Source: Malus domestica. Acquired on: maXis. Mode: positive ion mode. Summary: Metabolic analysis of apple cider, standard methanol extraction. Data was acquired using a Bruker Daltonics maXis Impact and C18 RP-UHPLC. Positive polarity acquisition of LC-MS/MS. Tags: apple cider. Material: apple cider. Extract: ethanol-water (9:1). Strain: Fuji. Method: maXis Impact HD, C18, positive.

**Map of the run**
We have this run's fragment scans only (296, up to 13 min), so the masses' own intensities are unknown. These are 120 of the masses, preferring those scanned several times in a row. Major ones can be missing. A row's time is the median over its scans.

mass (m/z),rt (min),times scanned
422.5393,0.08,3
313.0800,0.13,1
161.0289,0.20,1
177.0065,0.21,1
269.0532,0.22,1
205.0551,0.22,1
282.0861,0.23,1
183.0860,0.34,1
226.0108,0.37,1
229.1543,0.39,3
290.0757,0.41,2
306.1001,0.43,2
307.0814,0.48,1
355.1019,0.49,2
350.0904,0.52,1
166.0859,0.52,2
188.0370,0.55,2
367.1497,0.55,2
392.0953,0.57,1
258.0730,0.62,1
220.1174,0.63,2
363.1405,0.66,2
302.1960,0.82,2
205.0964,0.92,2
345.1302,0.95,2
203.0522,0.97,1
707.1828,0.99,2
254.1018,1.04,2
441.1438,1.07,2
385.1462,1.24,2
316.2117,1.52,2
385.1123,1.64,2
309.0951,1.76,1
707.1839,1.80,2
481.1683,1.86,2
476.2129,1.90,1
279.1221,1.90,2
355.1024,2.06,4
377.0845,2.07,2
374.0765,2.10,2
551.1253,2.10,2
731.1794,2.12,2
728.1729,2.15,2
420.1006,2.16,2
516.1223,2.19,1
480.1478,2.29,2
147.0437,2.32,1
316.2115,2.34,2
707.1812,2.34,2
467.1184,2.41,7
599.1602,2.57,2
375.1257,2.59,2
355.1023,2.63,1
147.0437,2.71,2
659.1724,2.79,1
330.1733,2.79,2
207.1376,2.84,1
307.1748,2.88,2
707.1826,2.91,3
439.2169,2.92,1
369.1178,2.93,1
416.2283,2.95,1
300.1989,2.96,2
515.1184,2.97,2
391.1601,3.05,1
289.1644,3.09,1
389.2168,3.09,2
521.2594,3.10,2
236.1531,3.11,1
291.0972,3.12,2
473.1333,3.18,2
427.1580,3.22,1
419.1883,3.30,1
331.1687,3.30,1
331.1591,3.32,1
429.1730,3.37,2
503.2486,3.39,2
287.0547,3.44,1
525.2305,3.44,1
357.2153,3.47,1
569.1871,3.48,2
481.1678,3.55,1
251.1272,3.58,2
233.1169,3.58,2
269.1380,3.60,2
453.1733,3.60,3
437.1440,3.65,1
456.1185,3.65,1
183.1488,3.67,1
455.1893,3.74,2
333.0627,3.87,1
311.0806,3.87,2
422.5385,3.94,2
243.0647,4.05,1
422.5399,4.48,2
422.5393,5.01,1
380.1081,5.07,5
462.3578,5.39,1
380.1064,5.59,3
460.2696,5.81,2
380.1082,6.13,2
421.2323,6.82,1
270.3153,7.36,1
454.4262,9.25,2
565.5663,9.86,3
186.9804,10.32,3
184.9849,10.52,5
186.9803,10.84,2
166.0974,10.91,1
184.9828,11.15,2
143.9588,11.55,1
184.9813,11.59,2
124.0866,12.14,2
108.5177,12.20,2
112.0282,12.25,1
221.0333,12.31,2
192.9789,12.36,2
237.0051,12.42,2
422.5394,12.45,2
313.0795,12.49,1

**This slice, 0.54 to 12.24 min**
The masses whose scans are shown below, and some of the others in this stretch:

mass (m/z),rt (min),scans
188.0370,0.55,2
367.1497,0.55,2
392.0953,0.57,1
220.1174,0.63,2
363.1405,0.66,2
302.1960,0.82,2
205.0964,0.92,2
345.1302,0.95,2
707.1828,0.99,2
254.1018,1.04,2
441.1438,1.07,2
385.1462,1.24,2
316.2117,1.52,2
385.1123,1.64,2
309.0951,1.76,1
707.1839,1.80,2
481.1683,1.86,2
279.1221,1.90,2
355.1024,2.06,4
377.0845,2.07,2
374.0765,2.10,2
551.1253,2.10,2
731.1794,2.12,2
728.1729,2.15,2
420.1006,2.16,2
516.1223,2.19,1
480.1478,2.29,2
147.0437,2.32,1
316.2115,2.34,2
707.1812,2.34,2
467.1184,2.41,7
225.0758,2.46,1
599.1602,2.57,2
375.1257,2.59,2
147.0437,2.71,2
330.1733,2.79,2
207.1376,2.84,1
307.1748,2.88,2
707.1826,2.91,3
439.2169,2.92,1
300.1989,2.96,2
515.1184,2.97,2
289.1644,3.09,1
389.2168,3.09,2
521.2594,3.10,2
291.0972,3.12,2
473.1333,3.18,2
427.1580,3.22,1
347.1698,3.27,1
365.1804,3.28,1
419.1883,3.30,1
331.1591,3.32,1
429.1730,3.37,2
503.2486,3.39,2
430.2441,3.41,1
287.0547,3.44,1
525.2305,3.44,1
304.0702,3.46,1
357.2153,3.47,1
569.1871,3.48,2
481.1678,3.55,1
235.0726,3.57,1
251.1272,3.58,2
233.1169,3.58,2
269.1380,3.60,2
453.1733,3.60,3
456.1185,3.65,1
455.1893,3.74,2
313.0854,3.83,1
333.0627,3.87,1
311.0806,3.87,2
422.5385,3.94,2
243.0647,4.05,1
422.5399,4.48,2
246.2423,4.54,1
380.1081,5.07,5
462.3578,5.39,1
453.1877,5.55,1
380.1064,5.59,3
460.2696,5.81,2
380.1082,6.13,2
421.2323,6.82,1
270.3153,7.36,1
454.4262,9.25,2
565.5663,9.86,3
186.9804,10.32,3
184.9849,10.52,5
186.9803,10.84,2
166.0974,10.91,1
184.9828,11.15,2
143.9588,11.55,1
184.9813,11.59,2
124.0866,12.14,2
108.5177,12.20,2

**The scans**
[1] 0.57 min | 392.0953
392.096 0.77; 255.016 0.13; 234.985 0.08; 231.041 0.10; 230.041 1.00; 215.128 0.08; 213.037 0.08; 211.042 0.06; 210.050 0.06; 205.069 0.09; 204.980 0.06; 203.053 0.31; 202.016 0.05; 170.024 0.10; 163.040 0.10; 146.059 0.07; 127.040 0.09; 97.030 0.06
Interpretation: Precursor loses C6H10O5 to 230.041. Likely formula C16H19NO9 ([M+Na]+, ion C16H19NNaO9+). A better scan would help confirm this.
Possible structures for C16H19NO9 [M+Na]+ (probability):
O=C(O)CC1(OC2OC(CO)C(O)C(O)C2O)C(=O)Nc2ccccc21, p=0.13
none of these, p=0.87

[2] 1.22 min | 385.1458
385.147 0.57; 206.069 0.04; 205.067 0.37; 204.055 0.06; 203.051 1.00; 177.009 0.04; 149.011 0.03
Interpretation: Candidate ion formulas, none certain: C16H26N4O3PS+ 0.12; C17H26ClN4O2S+ 0.10. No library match.

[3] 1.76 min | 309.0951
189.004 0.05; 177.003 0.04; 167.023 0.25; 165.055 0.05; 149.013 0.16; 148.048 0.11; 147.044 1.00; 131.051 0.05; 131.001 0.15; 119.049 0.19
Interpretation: Assigned ions: 165.055 C9H9O3+, 147.044 C9H7O2+, 119.049 C8H7O+. Ion formula probably C15H17O7+. Class: Cinnamic acids and derivatives.

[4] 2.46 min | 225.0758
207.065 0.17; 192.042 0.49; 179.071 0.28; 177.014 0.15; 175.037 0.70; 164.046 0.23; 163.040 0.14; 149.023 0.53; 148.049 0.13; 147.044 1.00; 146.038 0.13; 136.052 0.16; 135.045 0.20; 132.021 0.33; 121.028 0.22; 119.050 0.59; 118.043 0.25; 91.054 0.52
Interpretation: Precursor loses H2O to 207.065, CH2O2 to 179.071. Fragments: 149.023 C8H5O3+, 147.044 C9H7O2+, 119.050 C8H7O+, 91.054 C7H7+. Tentatively Sinapic acid, COc1cc(C=CC(=O)O)cc(OC)c1O (C11H12O5, [M+H]+).
Possible structures for C11H12O5 [M+H]+ (probability):
Sinapic acid, COc1cc(C=CC(=O)O)cc(OC)c1O, p=0.55
3-(3-hydroxy-4,5-dimethoxyphenyl)prop-2-enoic acid, COc1cc(C=CC(=O)O)cc(O)c1OC, p=0.08
none of these, p=0.37

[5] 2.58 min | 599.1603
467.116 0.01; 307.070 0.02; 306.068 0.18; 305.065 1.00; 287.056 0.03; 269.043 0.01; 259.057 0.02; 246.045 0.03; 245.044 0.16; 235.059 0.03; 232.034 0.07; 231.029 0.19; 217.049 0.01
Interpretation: Assigned product ions: 305.065 C15H13O7+, 245.044 C13H9O5+, 231.029 C12H7O5+. The ion is C26H31O16+.

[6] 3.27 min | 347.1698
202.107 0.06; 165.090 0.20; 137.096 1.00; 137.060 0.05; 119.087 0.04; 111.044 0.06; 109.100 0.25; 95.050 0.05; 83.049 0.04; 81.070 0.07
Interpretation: Fragment formulas: 137.096 C9H13O+, 109.100 C8H13+. The ion is C16H27O8+.

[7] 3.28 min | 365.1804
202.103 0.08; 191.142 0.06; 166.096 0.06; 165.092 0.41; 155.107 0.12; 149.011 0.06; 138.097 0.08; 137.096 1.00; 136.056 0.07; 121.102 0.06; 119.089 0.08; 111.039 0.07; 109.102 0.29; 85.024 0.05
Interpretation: The ion is C16H29O9+. This ion alone may not settle the call.

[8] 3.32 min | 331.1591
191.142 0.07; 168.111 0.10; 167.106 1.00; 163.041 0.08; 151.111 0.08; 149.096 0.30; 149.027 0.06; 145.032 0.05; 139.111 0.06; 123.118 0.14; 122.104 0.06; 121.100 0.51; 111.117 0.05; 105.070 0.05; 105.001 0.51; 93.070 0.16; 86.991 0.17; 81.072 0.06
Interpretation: Fragments with one fitting formula: 149.096 C10H13O+, 111.117 C8H15+, 105.070 C8H9+, 93.070 C7H9+. No formula scored well. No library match.

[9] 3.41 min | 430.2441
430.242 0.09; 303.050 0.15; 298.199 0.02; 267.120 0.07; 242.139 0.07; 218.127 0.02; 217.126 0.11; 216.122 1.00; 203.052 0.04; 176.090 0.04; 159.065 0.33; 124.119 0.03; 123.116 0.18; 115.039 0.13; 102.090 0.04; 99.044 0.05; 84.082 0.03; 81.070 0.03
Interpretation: Fragments: 242.139 C12H20NO4+, 216.122 C10H18NO4+, 159.065 C7H11O4+, 123.116 C9H15+, 115.039 C5H7O3+, 99.044 C5H7O2+. [M+H]+ of C21H35NO8, probably COC(=O)CCC(=O)OCCN1C(C)(C)CC(OC(=O)CCC(=O)OC)CC1(C)C. Class: Carboxylic acids and derivatives.
Possible structures for C21H35NO8 [M+H]+ (probability):
COC(=O)CCC(=O)OCCN1C(C)(C)CC(OC(=O)CCC(=O)OC)CC1(C)C, p=0.77
none of these, p=0.23

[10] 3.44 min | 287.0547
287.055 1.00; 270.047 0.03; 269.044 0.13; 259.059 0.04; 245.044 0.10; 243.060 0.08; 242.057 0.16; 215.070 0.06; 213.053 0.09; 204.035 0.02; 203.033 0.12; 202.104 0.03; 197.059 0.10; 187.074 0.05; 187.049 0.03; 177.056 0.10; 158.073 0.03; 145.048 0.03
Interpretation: Fragment formulas: 269.044 C15H9O5+, 245.044 C13H9O5+, 203.033 C11H7O4+. The ion is C15H11O6+.

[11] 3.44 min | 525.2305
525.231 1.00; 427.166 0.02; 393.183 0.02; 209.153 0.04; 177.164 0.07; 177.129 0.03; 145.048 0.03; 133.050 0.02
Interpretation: The ion is C24H38NaO11+. This ion alone may not settle the call.

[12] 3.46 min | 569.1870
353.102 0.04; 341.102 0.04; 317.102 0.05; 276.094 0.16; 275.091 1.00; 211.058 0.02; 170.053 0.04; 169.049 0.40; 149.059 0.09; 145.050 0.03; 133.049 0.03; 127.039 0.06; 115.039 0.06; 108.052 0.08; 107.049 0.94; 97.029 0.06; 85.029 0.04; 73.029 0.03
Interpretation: Fragment formulas: 275.091 C15H15O5+, 169.049 C8H9O4+, 149.059 C9H9O2+, 107.049 C7H7O+. Likely formula C26H32O14 ([M+H]+, ion C26H33O14+). Class: Flavonoids.

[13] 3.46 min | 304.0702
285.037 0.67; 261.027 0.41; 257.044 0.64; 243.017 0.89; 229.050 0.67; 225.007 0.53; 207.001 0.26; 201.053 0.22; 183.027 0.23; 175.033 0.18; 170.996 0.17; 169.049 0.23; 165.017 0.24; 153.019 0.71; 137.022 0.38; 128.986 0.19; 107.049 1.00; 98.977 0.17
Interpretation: Fragments with one fitting formula: 169.049 C8H9O4+, 107.049 C7H7O+. No formula scored well. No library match.

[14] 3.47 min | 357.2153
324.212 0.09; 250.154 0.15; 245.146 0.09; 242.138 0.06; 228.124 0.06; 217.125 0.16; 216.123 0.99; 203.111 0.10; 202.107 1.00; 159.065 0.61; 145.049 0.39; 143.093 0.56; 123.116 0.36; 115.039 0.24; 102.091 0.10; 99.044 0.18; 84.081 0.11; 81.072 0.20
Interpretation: Reads as magnesium adduct ion (MgC17H34N2O2Cl+).

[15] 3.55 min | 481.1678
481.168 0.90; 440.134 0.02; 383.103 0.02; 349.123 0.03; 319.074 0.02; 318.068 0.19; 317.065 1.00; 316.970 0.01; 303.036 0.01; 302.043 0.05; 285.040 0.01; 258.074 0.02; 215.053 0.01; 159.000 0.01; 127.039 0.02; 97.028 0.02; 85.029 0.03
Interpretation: The ion is C21H30NaO11+. A better scan would help confirm this.

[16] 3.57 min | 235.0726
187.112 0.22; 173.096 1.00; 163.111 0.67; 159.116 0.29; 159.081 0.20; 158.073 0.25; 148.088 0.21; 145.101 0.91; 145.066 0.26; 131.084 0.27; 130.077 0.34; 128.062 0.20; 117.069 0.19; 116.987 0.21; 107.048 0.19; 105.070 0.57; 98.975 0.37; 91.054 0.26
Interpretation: Fragments with one fitting formula: 117.069 C9H9+, 105.070 C8H9+, 91.054 C7H7+. No formula scored well. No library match.

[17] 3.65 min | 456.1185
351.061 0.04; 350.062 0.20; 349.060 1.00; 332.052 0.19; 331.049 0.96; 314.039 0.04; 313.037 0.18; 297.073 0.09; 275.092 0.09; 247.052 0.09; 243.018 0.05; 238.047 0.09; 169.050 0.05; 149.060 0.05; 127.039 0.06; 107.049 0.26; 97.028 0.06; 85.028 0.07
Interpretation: Fragments with one fitting formula: 127.039 C6H7O3+, 107.049 C7H7O+, 97.028 C5H5O2+, 85.028 C4H5O2+. No formula scored well. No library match.

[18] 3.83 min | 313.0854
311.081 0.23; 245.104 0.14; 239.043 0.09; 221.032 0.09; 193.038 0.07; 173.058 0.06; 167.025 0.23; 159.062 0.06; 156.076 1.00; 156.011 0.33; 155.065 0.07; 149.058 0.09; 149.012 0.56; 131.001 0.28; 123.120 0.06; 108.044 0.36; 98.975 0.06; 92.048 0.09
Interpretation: Fragments with one fitting formula: 108.044 C6H6NO+. No formula scored well. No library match.

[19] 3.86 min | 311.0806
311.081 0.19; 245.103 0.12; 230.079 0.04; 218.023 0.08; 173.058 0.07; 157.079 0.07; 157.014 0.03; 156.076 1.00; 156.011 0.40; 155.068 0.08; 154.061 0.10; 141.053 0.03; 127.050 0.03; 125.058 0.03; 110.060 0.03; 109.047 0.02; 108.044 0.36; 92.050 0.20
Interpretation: Fragments: 156.076 C6H10N3O2+, 156.011 C6H6NO2S+, 108.044 C6H6NO+, 92.050 C6H6N+. [M+H]+ of C12H14N4O4S, probably Sulfadimethoxine, COc1cc(NS(=O)(=O)c2ccc(N)cc2)nc(OC)n1. Class: Benzene and substituted derivatives.
Possible structures for C12H14N4O4S [M+H]+ (probability):
Sulfadimethoxine, COc1cc(NS(=O)(=O)c2ccc(N)cc2)nc(OC)n1, p=0.79
sulphamoprine, COc1cc(OC)nc(NS(=O)(=O)c2ccc(N)cc2)n1, p=0.09
Sulfadoxine, COc1ncnc(NS(=O)(=O)c2ccc(N)cc2)c1OC, p=0.05
none of these, p=0.07

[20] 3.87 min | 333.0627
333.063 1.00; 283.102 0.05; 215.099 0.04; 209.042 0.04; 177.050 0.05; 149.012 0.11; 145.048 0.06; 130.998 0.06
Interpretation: Comes out with scan 19, and together they fit one molecule, C12H14N4O4S, as [M+H]+ there and [M+Na]+ here. The ion is then C12H14N4NaO4S+.
Possible structures for C12H14N4O4S [M+Na]+ (probability):
Sulfadoxine, COc1ncnc(NS(=O)(=O)c2ccc(N)cc2)c1OC, p=0.46
none of these, p=0.54

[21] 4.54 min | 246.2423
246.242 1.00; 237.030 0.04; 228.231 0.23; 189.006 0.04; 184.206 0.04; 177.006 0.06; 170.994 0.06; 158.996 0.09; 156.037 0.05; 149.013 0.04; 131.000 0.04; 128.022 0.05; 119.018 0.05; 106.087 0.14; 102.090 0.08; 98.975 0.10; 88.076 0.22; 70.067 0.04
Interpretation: Precursor loses H2O to 228.231. The ion is C14H32NO2+. A better scan would help confirm this.

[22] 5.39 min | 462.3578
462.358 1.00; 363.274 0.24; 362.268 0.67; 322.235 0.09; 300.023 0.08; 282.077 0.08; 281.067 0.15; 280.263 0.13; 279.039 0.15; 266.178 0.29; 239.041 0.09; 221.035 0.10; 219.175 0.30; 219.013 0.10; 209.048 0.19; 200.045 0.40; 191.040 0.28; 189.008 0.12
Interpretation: Ion formula probably C28H48NO4+. A better scan would help confirm this.

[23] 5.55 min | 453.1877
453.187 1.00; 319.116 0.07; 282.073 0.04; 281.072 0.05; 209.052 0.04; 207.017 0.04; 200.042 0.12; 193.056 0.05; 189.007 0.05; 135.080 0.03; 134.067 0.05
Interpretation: The ion is C24H30NaO7+. This ion alone may not settle the call.

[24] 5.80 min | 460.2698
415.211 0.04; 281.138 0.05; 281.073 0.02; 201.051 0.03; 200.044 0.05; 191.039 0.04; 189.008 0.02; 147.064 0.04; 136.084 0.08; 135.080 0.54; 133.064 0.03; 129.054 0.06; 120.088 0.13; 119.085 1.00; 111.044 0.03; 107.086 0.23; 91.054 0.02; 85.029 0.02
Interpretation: Fragments with one fitting formula: 135.080 C9H11O+, 129.054 C6H9O3+, 119.085 C9H11+, 107.086 C8H11+. No formula scored well. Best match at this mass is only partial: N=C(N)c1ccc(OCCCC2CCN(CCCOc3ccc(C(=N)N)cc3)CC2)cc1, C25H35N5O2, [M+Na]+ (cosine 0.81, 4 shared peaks).

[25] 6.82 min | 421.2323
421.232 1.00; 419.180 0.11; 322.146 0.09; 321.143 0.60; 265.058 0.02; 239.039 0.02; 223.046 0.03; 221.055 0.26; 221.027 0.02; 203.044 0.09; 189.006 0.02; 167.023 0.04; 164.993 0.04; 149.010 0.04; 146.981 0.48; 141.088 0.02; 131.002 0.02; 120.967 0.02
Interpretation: Fragments: 321.143 C12H27NaO6P+, 146.981 C2H5NaO4P+. Likely formula C18H39O7P ([M+Na]+, ion C18H39NaO7P+). Class: Organic phosphoric acids and derivatives.
Possible structures for C18H39O7P [M+Na]+ (probability):
Tri(butoxyethyl)phosphate, CCCCOCCOP(=O)(OCCOCCCC)OCCOCCCC, p=0.17
none of these, p=0.83

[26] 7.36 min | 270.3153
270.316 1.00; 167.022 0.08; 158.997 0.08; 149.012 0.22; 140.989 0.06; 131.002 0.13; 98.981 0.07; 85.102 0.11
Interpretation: The ion is C18H40N+.

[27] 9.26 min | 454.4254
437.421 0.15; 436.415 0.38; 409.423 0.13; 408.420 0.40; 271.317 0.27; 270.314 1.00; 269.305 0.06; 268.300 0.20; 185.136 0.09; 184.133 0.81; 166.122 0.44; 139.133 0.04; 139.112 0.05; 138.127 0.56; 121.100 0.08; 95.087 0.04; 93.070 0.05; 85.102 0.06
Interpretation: Precursor loses H2O to 436.415, CH2O2 to 408.420. Tentatively 10-(octadecylamino)-10-oxodecanoic acid, CCCCCCCCCCCCCCCCCCNC(=O)CCCCCCCCC(=O)O or a related isomer (C28H55NO3, [M+H]+).

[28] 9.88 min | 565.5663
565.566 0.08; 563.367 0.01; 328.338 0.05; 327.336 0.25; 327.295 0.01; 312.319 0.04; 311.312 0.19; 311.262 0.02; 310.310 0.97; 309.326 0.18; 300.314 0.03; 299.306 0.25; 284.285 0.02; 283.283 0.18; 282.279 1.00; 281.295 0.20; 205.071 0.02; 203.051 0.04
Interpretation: Likely N-[2-(hexadecanoylamino)ethyl]octadecanamide, CCCCCCCCCCCCCCCCCC(=O)NCCNC(=O)CCCCCCCCCCCCCCC or a close isomer (C36H72N2O2, [M+H]+). Class: Fatty Acyls.

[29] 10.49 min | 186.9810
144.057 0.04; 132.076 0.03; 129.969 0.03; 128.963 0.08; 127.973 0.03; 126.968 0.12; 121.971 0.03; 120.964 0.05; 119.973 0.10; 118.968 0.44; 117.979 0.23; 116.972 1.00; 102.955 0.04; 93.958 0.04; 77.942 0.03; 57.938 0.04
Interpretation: Likely inorganic or metal-containing ion.

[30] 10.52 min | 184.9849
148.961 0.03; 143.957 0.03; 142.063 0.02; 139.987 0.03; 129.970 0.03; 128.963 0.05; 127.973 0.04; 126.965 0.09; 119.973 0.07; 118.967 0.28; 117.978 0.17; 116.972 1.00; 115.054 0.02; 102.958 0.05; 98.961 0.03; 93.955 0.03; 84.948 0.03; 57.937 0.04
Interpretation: Likely inorganic or metal-containing ion.

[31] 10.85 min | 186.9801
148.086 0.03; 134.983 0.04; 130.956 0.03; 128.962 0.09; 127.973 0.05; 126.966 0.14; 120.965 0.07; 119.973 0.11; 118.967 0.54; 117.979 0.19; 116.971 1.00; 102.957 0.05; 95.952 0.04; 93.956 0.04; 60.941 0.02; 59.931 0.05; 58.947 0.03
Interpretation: Likely inorganic or metal-containing ion.

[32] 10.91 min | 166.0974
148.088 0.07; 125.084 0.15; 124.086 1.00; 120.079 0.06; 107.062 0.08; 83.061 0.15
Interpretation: Precursor loses C2H2O to 124.086. Likely formula C8H11N3O ([M+H]+, ion C8H12N3O+).
Possible structures for C8H11N3O [M+H]+ (probability):
N-(2,5-dimethylpyrimidin-4-yl)acetamide, CC(=O)Nc1nc(C)ncc1C (in silico), p=0.09
CC(=O)Nc1cnc(C)nc1C (in silico), p=0.04
CC(=O)Nc1nc(C)cnc1C (in silico), p=0.04
none of these, p=0.83

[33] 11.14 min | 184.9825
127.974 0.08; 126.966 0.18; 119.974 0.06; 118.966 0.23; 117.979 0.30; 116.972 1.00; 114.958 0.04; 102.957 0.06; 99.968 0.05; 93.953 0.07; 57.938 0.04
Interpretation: Likely inorganic or metal-containing ion.

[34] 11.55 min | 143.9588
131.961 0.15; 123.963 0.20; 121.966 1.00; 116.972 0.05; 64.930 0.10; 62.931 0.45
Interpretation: Likely inorganic or metal-containing ion.

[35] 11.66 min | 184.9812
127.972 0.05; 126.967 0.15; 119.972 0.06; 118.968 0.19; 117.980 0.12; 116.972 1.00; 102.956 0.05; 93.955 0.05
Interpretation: Likely inorganic or metal-containing ion.

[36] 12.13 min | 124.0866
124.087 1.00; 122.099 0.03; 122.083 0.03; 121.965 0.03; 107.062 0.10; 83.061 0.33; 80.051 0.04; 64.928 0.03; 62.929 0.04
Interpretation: The ion is C6H10N3+. A better scan would help confirm this.

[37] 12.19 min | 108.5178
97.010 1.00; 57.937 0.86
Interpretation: Likely inorganic or metal-containing ion. A better scan would help confirm this.

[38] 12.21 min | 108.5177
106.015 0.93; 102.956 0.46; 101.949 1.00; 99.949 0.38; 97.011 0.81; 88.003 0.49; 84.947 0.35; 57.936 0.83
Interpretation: Likely inorganic or metal-containing ion. A better scan would help confirm this.

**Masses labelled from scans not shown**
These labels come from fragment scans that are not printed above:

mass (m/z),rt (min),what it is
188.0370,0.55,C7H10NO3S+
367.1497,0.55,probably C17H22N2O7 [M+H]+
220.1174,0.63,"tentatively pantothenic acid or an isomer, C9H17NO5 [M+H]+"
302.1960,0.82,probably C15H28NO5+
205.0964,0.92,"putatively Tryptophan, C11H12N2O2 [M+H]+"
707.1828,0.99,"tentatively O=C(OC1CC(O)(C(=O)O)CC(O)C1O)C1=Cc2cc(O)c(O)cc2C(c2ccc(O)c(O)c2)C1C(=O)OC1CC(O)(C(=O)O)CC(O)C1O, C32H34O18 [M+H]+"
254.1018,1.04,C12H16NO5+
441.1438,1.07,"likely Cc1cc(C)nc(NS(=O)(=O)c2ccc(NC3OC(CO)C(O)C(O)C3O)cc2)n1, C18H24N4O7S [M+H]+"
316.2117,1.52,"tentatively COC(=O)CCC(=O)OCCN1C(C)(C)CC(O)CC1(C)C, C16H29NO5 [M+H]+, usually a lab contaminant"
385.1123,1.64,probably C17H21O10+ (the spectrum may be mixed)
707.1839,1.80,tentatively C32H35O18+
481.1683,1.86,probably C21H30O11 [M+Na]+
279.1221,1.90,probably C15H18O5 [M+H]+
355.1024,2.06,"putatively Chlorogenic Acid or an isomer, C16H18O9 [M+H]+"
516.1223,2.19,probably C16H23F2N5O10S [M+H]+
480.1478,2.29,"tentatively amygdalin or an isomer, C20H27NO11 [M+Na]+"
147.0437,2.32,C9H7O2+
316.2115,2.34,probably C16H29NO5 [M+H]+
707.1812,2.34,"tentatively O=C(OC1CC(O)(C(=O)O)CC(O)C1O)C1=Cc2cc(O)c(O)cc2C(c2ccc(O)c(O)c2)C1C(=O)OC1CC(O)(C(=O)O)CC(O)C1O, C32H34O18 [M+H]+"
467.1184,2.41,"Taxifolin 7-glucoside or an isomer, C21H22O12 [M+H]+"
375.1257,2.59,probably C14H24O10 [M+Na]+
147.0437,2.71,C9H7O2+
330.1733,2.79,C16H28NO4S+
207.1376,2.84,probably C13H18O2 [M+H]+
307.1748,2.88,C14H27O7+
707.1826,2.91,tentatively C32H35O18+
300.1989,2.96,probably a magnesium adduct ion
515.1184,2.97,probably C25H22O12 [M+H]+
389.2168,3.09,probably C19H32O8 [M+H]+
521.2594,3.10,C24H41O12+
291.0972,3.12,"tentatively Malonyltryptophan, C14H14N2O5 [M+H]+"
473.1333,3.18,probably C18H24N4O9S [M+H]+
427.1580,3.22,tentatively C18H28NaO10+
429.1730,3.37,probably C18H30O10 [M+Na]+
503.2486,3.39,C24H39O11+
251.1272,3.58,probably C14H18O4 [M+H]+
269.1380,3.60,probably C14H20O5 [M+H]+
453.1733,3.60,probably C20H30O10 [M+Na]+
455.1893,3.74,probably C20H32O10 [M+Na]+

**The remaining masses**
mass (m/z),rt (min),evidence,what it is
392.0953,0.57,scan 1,probably C16H19NO9 [M+Na]+
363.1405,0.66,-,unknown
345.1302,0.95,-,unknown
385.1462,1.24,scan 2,unknown
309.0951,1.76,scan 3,tentatively C15H17O7+
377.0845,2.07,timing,probably [M+Na]+ of the molecule that gives 355.1024 (putatively Chlorogenic Acid or an isomer)
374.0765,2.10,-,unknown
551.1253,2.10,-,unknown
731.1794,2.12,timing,probably [2M+Na]+ of the molecule that gives 355.1024 (putatively Chlorogenic Acid or an isomer)
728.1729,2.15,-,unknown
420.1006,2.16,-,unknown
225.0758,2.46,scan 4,"tentatively Sinapic acid, C11H12O5 [M+H]+"
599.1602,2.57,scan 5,C26H31O16+
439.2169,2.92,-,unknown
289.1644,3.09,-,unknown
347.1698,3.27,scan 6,C16H27O8+
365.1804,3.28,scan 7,probably C16H29O9+
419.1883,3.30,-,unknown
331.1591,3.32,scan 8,unknown
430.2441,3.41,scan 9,"likely COC(=O)CCC(=O)OCCN1C(C)(C)CC(OC(=O)CCC(=O)OC)CC1(C)C, C21H35NO8 [M+H]+, usually a lab contaminant"
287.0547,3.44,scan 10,C15H11O6+
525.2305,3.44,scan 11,probably C24H38NaO11+
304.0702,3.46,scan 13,unknown
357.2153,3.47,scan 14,probably a magnesium adduct ion
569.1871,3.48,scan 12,probably C26H32O14 [M+H]+
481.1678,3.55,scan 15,probably C21H30NaO11+
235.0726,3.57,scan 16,unknown
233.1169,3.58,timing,probably [M+H-2H2O]+ of the molecule that gives 269.1380 (C14H20O5)
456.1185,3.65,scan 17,unknown
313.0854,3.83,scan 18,unknown
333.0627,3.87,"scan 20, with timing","probably [M+Na]+ of the molecule that gives 311.0806 (likely Sulfadimethoxine), often an added standard"
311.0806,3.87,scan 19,"likely Sulfadimethoxine, C12H14N4O4S [M+H]+, often an added standard"
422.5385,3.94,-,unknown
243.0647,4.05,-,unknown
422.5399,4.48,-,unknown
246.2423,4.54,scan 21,probably C14H32NO2+
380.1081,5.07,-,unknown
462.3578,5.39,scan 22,tentatively C28H48NO4+
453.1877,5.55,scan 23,probably C24H30NaO7+
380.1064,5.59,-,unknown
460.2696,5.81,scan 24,unknown
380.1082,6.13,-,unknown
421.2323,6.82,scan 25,probably C18H39O7P [M+Na]+
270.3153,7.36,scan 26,probably C18H40N+
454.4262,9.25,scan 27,"tentatively 10-(octadecylamino)-10-oxodecanoic acid or an isomer, C28H55NO3 [M+H]+, usually a lab contaminant"
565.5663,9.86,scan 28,"likely N-[2-(hexadecanoylamino)ethyl]octadecanamide or an isomer, C36H72N2O2 [M+H]+, usually a lab contaminant"
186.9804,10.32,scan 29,probably an inorganic or metal-containing ion
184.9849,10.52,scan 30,probably an inorganic or metal-containing ion
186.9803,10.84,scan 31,probably an inorganic or metal-containing ion
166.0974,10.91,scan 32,probably C8H11N3O [M+H]+
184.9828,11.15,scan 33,probably an inorganic or metal-containing ion
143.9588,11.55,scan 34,probably an inorganic or metal-containing ion
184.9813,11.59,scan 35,probably an inorganic or metal-containing ion
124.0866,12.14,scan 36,probably C6H10N3+
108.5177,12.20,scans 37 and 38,probably an inorganic or metal-containing ion

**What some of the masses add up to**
- At 2.06 min, 3 masses probably come from one molecule, putatively Chlorogenic Acid or an isomer (C16H18O9): 355.1024 [M+H]+, 377.0845 [M+Na]+ and 731.1794 [2M+Na]+.
- At 3.60 min, 2 masses probably come from one molecule, C14H20O5: 269.1380 [M+H]+ and 233.1169 [M+H-2H2O]+.
- At 3.87 min, 2 masses probably come from one molecule, likely Sulfadimethoxine (C12H14N4O4S), often an added standard: 311.0806 [M+H]+ and 333.0627 [M+Na]+.